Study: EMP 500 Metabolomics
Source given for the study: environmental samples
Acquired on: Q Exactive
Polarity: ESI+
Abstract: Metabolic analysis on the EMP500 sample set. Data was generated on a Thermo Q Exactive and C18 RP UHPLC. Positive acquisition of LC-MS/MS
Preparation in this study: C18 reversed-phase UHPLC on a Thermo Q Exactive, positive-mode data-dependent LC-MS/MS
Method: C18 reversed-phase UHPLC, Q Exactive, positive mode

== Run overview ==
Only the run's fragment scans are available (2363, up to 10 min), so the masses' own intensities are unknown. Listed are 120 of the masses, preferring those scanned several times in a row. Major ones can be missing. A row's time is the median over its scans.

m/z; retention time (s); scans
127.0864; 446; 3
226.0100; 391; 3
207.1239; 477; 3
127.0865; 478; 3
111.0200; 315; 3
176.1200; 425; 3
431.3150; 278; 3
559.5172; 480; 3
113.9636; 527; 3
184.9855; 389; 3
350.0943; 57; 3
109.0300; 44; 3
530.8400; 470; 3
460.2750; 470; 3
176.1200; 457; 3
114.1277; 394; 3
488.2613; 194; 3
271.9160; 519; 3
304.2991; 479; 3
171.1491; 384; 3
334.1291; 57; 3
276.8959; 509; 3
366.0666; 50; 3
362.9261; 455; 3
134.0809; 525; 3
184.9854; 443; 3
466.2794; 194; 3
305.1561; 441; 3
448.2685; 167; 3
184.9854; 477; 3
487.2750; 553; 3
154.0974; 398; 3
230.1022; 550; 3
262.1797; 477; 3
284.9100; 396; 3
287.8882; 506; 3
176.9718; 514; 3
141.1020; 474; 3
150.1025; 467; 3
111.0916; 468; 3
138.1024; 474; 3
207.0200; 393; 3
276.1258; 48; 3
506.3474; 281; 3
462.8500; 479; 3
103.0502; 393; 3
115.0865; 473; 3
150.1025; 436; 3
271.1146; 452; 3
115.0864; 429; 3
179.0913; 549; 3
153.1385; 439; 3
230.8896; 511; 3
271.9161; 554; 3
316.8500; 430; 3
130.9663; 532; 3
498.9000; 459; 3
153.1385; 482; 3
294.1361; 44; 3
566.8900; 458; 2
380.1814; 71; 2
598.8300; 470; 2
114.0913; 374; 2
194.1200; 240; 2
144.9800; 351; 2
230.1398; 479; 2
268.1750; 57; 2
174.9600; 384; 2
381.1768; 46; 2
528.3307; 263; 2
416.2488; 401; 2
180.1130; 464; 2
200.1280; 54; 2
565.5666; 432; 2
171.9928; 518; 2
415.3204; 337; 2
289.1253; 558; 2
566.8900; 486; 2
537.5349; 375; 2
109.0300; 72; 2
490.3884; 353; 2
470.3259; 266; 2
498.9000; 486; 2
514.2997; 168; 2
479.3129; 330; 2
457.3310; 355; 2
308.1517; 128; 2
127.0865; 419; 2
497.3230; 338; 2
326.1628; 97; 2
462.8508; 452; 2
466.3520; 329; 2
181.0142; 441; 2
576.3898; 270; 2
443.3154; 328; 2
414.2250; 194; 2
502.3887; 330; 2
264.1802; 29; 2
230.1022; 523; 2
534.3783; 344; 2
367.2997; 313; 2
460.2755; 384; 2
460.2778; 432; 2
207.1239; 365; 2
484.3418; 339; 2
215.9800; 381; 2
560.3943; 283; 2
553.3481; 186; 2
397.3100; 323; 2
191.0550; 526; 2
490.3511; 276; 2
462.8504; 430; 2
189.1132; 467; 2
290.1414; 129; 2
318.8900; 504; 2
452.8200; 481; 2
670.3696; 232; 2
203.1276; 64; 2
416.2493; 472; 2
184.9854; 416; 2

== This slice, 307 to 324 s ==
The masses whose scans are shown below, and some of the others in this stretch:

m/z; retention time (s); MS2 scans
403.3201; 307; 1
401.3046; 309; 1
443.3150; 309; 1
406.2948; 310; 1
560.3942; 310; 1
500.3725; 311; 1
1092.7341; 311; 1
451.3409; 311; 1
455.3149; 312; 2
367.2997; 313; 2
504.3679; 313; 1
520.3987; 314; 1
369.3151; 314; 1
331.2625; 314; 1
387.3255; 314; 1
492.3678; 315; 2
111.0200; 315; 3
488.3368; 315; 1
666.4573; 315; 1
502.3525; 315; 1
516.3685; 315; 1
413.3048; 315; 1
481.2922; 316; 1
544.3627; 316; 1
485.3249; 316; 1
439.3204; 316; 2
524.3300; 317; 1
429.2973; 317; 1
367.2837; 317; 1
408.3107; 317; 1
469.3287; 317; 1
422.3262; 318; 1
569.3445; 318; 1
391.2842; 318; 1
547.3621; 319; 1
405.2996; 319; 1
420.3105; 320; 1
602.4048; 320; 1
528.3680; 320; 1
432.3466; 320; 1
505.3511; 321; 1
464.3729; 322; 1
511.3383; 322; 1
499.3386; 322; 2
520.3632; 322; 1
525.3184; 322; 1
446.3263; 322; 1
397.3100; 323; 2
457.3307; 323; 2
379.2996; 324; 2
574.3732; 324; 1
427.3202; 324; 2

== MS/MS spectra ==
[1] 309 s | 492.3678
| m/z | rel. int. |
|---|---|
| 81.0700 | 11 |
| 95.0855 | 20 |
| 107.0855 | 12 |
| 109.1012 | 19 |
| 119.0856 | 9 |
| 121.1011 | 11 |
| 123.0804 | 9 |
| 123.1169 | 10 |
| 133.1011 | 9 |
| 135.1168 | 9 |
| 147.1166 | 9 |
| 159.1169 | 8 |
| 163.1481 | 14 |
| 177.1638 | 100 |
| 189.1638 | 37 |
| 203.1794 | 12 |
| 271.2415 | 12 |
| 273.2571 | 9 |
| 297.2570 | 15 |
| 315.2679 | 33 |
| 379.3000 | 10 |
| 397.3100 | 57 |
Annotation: Fragment formulas: 397.3100 C27H41O2+, 315.2679 C22H35O+, 189.1638 C14H21+, 177.1638 C13H21+, 109.1012 C8H13+, 95.0855 C7H11+. The ion is C29H50NO5+. Estimated probability 0.98.

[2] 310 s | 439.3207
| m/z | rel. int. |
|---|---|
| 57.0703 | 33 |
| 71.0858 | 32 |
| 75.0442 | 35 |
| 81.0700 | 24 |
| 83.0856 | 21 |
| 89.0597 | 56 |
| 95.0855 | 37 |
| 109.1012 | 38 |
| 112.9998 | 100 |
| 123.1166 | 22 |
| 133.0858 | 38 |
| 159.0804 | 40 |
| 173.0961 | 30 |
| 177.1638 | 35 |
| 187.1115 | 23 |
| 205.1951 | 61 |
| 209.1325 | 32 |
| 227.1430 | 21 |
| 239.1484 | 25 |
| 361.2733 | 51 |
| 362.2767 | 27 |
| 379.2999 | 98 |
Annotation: Precursor loses C2H4O2 to 379.2999, C6H6 to 361.2733. The ion is C29H43O3+. A better scan would help confirm this. Estimated probability 0.96.

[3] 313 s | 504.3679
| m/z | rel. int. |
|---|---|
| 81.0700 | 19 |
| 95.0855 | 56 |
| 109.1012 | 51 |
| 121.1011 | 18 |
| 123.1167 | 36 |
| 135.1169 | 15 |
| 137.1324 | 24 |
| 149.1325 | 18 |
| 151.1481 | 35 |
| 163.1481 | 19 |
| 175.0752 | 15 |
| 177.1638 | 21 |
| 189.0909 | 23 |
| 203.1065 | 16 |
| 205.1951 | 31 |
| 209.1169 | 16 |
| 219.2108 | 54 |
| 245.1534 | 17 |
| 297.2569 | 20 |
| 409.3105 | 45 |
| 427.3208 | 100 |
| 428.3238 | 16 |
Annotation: Fragment formulas: 427.3208 C28H43O3+, 409.3105 C28H41O2+, 219.2108 C16H27+, 123.1167 C9H15+, 109.1012 C8H13+, 95.0855 C7H11+. Ion C30H50NO5+, likely [M+NH4]+ of C30H46O5; structure open. Estimated probability 0.99.

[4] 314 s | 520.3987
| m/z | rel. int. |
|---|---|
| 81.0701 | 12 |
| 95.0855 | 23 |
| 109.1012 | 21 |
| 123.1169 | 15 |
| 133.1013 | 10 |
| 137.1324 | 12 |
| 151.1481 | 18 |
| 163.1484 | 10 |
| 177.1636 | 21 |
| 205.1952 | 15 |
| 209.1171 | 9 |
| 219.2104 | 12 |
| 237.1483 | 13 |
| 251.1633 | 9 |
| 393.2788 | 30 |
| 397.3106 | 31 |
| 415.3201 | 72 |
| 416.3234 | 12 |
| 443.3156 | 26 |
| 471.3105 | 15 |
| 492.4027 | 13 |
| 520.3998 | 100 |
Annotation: Fragments: 443.3156 C28H43O4+, 415.3201 C27H43O3+. Ion C31H54NO5+, likely [M+NH4]+ of C31H50O5; structure open. Estimated probability 0.97.

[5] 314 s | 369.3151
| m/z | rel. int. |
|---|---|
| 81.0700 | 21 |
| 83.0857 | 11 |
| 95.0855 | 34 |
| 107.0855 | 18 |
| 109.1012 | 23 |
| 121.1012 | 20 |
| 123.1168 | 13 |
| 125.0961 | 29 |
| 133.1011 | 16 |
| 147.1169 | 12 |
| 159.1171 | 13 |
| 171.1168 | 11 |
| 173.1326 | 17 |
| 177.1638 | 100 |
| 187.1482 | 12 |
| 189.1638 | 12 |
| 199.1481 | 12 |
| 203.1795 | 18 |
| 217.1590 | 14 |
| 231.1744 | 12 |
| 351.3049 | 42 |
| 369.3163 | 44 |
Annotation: Peaks explained: 351.3049 C26H39+, 177.1638 C13H21+, 125.0961 C8H13O+, 109.1012 C8H13+, 95.0855 C7H11+, 81.0700 C6H9+. The ion is C26H41O+. Estimated probability 0.99.

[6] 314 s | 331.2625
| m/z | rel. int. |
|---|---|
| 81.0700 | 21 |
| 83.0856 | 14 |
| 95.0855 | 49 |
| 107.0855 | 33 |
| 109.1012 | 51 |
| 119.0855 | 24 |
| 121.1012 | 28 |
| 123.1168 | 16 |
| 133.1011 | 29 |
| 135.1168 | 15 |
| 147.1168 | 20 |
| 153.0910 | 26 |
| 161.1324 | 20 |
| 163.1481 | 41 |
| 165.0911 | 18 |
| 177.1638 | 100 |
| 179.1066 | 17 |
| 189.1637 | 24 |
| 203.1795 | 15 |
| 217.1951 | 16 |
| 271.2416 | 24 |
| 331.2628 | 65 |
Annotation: Fragment formulas: 177.1638 C13H21+, 109.1012 C8H13+, 95.0855 C7H11+. The ion is C22H35O2+. Estimated probability 1.00.

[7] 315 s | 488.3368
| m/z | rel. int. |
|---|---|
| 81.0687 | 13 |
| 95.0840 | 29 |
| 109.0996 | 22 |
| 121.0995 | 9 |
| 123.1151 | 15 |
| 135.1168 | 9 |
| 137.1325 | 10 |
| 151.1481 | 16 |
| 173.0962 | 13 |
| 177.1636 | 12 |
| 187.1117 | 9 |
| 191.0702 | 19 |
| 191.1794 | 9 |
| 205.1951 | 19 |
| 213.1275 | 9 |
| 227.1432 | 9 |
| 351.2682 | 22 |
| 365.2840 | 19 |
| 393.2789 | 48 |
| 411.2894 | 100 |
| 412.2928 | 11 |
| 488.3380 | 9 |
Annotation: Peaks explained: 411.2894 C27H39O3+, 393.2789 C27H37O2+, 351.2682 C25H35O+, 205.1951 C15H25+. Ion C29H46NO5+, likely [M+NH4]+ of C29H42O5; structure open. Estimated probability 0.99.

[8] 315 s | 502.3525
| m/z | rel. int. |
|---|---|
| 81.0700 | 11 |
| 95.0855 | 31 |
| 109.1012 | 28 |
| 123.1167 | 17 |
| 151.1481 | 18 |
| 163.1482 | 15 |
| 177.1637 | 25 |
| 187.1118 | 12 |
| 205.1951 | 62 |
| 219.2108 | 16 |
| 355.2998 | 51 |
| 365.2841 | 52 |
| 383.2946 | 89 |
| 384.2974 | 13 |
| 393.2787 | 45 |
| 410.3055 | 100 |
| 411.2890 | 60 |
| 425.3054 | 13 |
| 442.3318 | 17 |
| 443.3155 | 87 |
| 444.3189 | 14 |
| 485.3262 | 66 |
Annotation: Fragment formulas: 410.3055 C27H40NO2+, 383.2946 C26H39O2+. The ion is C30H48NO5+. Estimated probability 0.99.

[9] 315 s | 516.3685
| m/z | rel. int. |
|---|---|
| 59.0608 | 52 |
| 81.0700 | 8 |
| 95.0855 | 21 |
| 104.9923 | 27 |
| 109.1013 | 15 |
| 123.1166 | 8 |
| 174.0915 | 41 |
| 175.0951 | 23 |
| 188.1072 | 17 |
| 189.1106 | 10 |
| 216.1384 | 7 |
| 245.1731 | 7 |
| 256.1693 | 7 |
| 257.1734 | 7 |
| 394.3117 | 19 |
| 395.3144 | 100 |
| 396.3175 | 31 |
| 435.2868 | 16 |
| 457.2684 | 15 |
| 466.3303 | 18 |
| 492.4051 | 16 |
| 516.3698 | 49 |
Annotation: Assigned ions: 395.3144 C24H43O4+, 174.0915 C11H12NO+, 95.0855 C7H11+. Ion formula probably C31H50NO5+. Estimated probability 0.83.

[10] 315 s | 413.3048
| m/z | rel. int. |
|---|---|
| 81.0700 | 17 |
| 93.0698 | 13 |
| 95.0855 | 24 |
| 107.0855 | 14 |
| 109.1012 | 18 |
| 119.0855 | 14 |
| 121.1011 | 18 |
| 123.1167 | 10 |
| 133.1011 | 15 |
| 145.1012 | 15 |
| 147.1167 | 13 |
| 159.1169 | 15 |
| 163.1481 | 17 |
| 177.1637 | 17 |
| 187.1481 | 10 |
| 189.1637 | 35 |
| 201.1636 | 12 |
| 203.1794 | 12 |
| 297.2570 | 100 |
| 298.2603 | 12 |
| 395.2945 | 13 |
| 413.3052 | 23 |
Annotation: The ion is C27H41O3+. Estimated probability 1.00.

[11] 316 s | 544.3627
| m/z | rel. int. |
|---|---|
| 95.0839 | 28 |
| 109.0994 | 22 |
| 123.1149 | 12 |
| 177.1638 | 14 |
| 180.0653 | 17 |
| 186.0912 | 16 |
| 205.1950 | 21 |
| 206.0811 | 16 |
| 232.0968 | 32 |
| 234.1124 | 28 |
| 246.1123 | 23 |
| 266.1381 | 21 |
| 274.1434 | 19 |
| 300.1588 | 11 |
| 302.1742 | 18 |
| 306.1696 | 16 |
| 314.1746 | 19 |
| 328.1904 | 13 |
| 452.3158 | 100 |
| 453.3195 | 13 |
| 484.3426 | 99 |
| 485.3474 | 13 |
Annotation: Assigned ions: 484.3426 C30H46NO4+, 452.3158 C29H42NO3+, 232.0968 C13H14NO3+. Ion C32H50NO6+, likely [M+H]+ of C32H49NO6; structure open. Estimated probability 0.99.

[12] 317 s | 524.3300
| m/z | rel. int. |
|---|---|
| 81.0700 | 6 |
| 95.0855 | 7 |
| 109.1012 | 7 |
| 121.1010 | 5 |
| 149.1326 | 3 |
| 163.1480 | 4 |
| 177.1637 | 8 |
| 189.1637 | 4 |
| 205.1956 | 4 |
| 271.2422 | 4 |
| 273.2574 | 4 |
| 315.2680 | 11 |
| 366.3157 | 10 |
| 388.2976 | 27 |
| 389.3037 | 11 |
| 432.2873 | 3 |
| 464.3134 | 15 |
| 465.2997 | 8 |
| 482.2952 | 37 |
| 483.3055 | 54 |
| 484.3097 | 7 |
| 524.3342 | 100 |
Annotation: By mass alone: 163.1480 C12H19+, 121.1010 C9H13+, 109.1012 C8H13+, 95.0855 C7H11+, 81.0700 C6H9+.

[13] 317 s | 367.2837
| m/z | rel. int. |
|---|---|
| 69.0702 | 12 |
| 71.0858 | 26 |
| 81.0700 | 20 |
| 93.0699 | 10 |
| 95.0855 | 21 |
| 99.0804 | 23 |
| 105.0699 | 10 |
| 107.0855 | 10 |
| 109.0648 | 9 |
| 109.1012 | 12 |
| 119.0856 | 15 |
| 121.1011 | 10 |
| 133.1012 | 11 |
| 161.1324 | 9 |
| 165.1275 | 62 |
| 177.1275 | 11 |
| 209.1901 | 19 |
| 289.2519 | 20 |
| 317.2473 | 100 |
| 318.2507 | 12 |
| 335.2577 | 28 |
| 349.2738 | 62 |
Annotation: Fragments: 349.2738 C22H37O3+, 335.2577 C21H35O3+, 317.2473 C21H33O2+, 165.1275 C11H17O+. The ion is C22H39O4+. Estimated probability 0.99.

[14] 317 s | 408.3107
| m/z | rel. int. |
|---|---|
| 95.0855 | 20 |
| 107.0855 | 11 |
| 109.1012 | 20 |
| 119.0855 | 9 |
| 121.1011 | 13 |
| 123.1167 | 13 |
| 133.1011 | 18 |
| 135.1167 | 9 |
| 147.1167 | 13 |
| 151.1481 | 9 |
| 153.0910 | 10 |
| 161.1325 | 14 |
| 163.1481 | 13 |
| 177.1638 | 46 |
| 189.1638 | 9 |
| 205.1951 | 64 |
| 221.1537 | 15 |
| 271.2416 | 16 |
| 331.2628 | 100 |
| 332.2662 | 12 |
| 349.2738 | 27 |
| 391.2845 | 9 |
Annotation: Fragment formulas: 349.2738 C22H37O3+, 331.2628 C22H35O2+, 205.1951 C15H25+, 177.1638 C13H21+, 109.1012 C8H13+, 95.0855 C7H11+. Ion C24H42NO4+, likely [M+NH4]+ of C24H38O4; structure open. Estimated probability 0.97.

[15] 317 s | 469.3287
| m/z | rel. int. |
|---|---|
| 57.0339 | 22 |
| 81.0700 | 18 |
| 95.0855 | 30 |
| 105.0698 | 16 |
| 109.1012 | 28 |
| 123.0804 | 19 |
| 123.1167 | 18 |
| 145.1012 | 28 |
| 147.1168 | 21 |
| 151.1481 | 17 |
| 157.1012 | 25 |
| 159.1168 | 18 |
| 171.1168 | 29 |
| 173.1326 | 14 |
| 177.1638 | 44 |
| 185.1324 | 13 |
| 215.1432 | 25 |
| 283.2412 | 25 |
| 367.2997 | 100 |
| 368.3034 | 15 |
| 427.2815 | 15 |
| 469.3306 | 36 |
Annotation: Assigned product ions: 367.2997 C26H39O+, 177.1638 C13H21+, 171.1168 C13H15+, 145.1012 C11H13+, 109.1012 C8H13+, 95.0855 C7H11+. The ion is C30H45O4+. Possibly formed in the source. Estimated probability 1.00.

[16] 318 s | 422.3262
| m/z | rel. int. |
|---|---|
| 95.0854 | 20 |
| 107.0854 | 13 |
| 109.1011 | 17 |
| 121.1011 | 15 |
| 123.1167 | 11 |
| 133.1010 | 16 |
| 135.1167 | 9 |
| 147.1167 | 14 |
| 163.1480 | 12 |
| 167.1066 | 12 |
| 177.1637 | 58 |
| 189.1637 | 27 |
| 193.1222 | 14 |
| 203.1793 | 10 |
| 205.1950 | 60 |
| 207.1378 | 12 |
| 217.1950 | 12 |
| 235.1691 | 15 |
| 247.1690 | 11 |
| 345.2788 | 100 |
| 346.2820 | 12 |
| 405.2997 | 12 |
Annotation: Peaks explained: 345.2788 C23H37O2+, 205.1950 C15H25+, 177.1637 C13H21+. The ion is C25H44NO4+. Estimated probability 0.99.

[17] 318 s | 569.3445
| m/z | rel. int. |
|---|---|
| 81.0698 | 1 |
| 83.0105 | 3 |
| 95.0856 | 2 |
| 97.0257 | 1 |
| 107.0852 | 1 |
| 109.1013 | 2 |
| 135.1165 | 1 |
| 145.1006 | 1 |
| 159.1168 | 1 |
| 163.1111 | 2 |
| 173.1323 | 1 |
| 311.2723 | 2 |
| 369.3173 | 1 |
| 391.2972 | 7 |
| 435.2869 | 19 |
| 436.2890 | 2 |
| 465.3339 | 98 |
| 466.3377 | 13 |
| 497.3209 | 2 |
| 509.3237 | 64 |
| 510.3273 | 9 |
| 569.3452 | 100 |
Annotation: Assigned product ions: 465.3339 C29H46NaO3+, 435.2869 C27H40NaO3+, 391.2972 C26H40NaO+. Ion C32H50NaO7+, likely [M+Na]+ of C32H50O7; structure open. Estimated probability 0.99.

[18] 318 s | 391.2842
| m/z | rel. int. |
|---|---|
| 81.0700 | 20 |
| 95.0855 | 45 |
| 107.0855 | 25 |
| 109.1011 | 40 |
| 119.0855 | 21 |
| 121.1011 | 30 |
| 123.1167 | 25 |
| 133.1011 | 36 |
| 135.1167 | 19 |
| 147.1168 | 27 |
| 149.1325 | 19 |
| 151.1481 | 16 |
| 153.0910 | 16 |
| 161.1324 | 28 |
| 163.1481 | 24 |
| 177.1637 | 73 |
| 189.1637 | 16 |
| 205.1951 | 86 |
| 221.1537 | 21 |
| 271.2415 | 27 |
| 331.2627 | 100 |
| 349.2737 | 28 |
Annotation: Fragment formulas: 331.2627 C22H35O2+, 205.1951 C15H25+. The ion is C24H39O4+. Estimated probability 1.00.

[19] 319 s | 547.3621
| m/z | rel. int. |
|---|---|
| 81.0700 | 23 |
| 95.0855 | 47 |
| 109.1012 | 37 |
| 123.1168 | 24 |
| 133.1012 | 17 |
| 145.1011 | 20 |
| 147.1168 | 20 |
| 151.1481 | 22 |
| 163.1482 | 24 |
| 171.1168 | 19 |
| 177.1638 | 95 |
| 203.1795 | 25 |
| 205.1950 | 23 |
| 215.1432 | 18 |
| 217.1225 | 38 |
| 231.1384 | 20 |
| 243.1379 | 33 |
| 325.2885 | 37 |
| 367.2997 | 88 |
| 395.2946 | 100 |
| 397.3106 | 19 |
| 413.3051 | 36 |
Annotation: Comes out with scan 17, and the two masses fit one molecule, C32H50O7, as [M+Na]+ there and [M+H]+ here. The ion is then C32H51O7+.

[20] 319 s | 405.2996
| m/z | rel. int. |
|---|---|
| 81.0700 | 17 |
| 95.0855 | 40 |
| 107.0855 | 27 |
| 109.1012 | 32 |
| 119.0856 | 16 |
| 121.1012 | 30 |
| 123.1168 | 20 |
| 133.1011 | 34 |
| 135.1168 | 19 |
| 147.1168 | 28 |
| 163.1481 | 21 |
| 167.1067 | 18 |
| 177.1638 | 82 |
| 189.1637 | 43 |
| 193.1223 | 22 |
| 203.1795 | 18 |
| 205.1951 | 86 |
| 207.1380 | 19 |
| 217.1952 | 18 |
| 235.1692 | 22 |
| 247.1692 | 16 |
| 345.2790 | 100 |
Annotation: Fragment formulas: 345.2790 C23H37O2+, 205.1951 C15H25+, 189.1637 C14H21+, 177.1638 C13H21+. The ion is C25H41O4+. Estimated probability 1.00.

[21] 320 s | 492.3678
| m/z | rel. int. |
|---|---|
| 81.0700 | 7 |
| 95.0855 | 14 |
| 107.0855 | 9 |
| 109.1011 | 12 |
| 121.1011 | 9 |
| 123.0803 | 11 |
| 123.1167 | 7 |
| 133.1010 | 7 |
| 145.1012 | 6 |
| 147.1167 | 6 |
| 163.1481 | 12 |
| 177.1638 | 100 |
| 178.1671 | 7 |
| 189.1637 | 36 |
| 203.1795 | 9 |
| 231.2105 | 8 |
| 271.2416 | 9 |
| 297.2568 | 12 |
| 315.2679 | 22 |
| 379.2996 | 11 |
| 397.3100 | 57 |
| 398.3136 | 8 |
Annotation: Peaks explained: 397.3100 C27H41O2+, 189.1637 C14H21+, 177.1638 C13H21+. Ion C29H50NO5+, likely [M+NH4]+ of C29H46O5; structure open. Estimated probability 0.97.

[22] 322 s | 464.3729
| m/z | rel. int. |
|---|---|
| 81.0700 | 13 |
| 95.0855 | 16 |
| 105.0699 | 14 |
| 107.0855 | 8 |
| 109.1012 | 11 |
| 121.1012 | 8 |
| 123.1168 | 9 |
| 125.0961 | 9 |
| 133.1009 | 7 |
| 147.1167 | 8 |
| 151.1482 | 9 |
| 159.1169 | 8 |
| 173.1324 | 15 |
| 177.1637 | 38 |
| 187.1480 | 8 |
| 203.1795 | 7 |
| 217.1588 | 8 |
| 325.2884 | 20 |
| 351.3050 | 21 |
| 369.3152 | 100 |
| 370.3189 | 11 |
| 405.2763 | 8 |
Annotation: Tentatively CCC1(C)CCCC2(C)C1CCC1(C)C3CC(O)C(C(C)=O)CC3(C)C(OC(C)=O)CC21 or a related isomer (C28H46O4, [M+NH4]+). Estimated probability 0.51.
Candidates for C28H46O4 [M+NH4]+, with the chance of each:
CCC1(C)CCCC2(C)C1CCC1(C)C3CC(O)C(C(C)=O)CC3(C)C(OC(C)=O)CC21 (26%)
something else (74%)

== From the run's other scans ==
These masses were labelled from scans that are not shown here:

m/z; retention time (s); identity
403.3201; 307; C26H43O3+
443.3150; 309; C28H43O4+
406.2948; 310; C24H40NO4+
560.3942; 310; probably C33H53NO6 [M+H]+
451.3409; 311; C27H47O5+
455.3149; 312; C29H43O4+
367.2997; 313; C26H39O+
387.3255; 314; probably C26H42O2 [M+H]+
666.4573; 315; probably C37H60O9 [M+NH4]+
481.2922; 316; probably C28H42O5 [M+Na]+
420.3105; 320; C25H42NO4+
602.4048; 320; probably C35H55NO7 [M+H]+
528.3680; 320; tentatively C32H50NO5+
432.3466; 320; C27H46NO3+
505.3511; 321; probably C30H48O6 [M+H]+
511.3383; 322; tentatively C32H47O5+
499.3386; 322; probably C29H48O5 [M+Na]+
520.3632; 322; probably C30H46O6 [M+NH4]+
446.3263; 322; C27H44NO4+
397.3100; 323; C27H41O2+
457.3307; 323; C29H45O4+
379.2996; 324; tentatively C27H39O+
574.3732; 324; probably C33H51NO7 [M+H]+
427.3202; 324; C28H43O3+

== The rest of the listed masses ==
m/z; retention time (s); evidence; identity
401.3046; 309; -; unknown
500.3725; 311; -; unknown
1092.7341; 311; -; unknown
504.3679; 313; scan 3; probably C30H46O5 [M+NH4]+
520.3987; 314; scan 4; probably C31H50O5 [M+NH4]+
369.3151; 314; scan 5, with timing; probably [M+H-H2O]+ of the molecule that gives 387.3255 (C26H42O2)
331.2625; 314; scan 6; C22H35O2+
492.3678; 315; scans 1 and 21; probably C29H46O5 [M+NH4]+
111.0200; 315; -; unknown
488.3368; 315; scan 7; probably C29H42O5 [M+NH4]+
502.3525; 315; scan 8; C30H48NO5+
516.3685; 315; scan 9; tentatively C31H50NO5+
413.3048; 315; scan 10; C27H41O3+
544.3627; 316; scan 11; probably C32H49NO6 [M+H]+
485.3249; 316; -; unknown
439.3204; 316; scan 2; probably C29H43O3+
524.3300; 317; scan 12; unknown
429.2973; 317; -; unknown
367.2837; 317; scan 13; C22H39O4+
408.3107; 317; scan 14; probably C24H38O4 [M+NH4]+
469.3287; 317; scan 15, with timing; C30H45O4+, though it may just be [M+Na]+ of the molecule that gives 464.3729 (C28H46O4)
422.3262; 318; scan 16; C25H44NO4+
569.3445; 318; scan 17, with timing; probably [M+Na]+ of the molecule that gives 547.3621 (C32H50O7)
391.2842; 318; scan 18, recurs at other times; C24H39O4+ (perhaps background, or a peak's tail)
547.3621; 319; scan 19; probably C32H50O7 [M+H]+
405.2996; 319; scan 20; C25H41O4+
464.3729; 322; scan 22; tentatively CCC1(C)CCCC2(C)C1CCC1(C)C3CC(O)C(C(C)=O)CC3(C)C(OC(C)=O)CC21 or an isomer, C28H46O4 [M+NH4]+
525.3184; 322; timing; probably [M+Na]+ of the molecule that gives 520.3632 (C30H46O6)

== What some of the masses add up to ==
- At 314 s, 2 masses probably come from one molecule, C26H42O2: 387.3255 [M+H]+ and 369.3151 [M+H-H2O]+.
- At 319 s, 2 masses probably come from one molecule, C32H50O7: 547.3621 [M+H]+ and 569.3445 [M+Na]+.
- At 322 s, 2 masses probably come from one molecule, C30H46O6: 520.3632 [M+NH4]+ and 525.3184 [M+Na]+.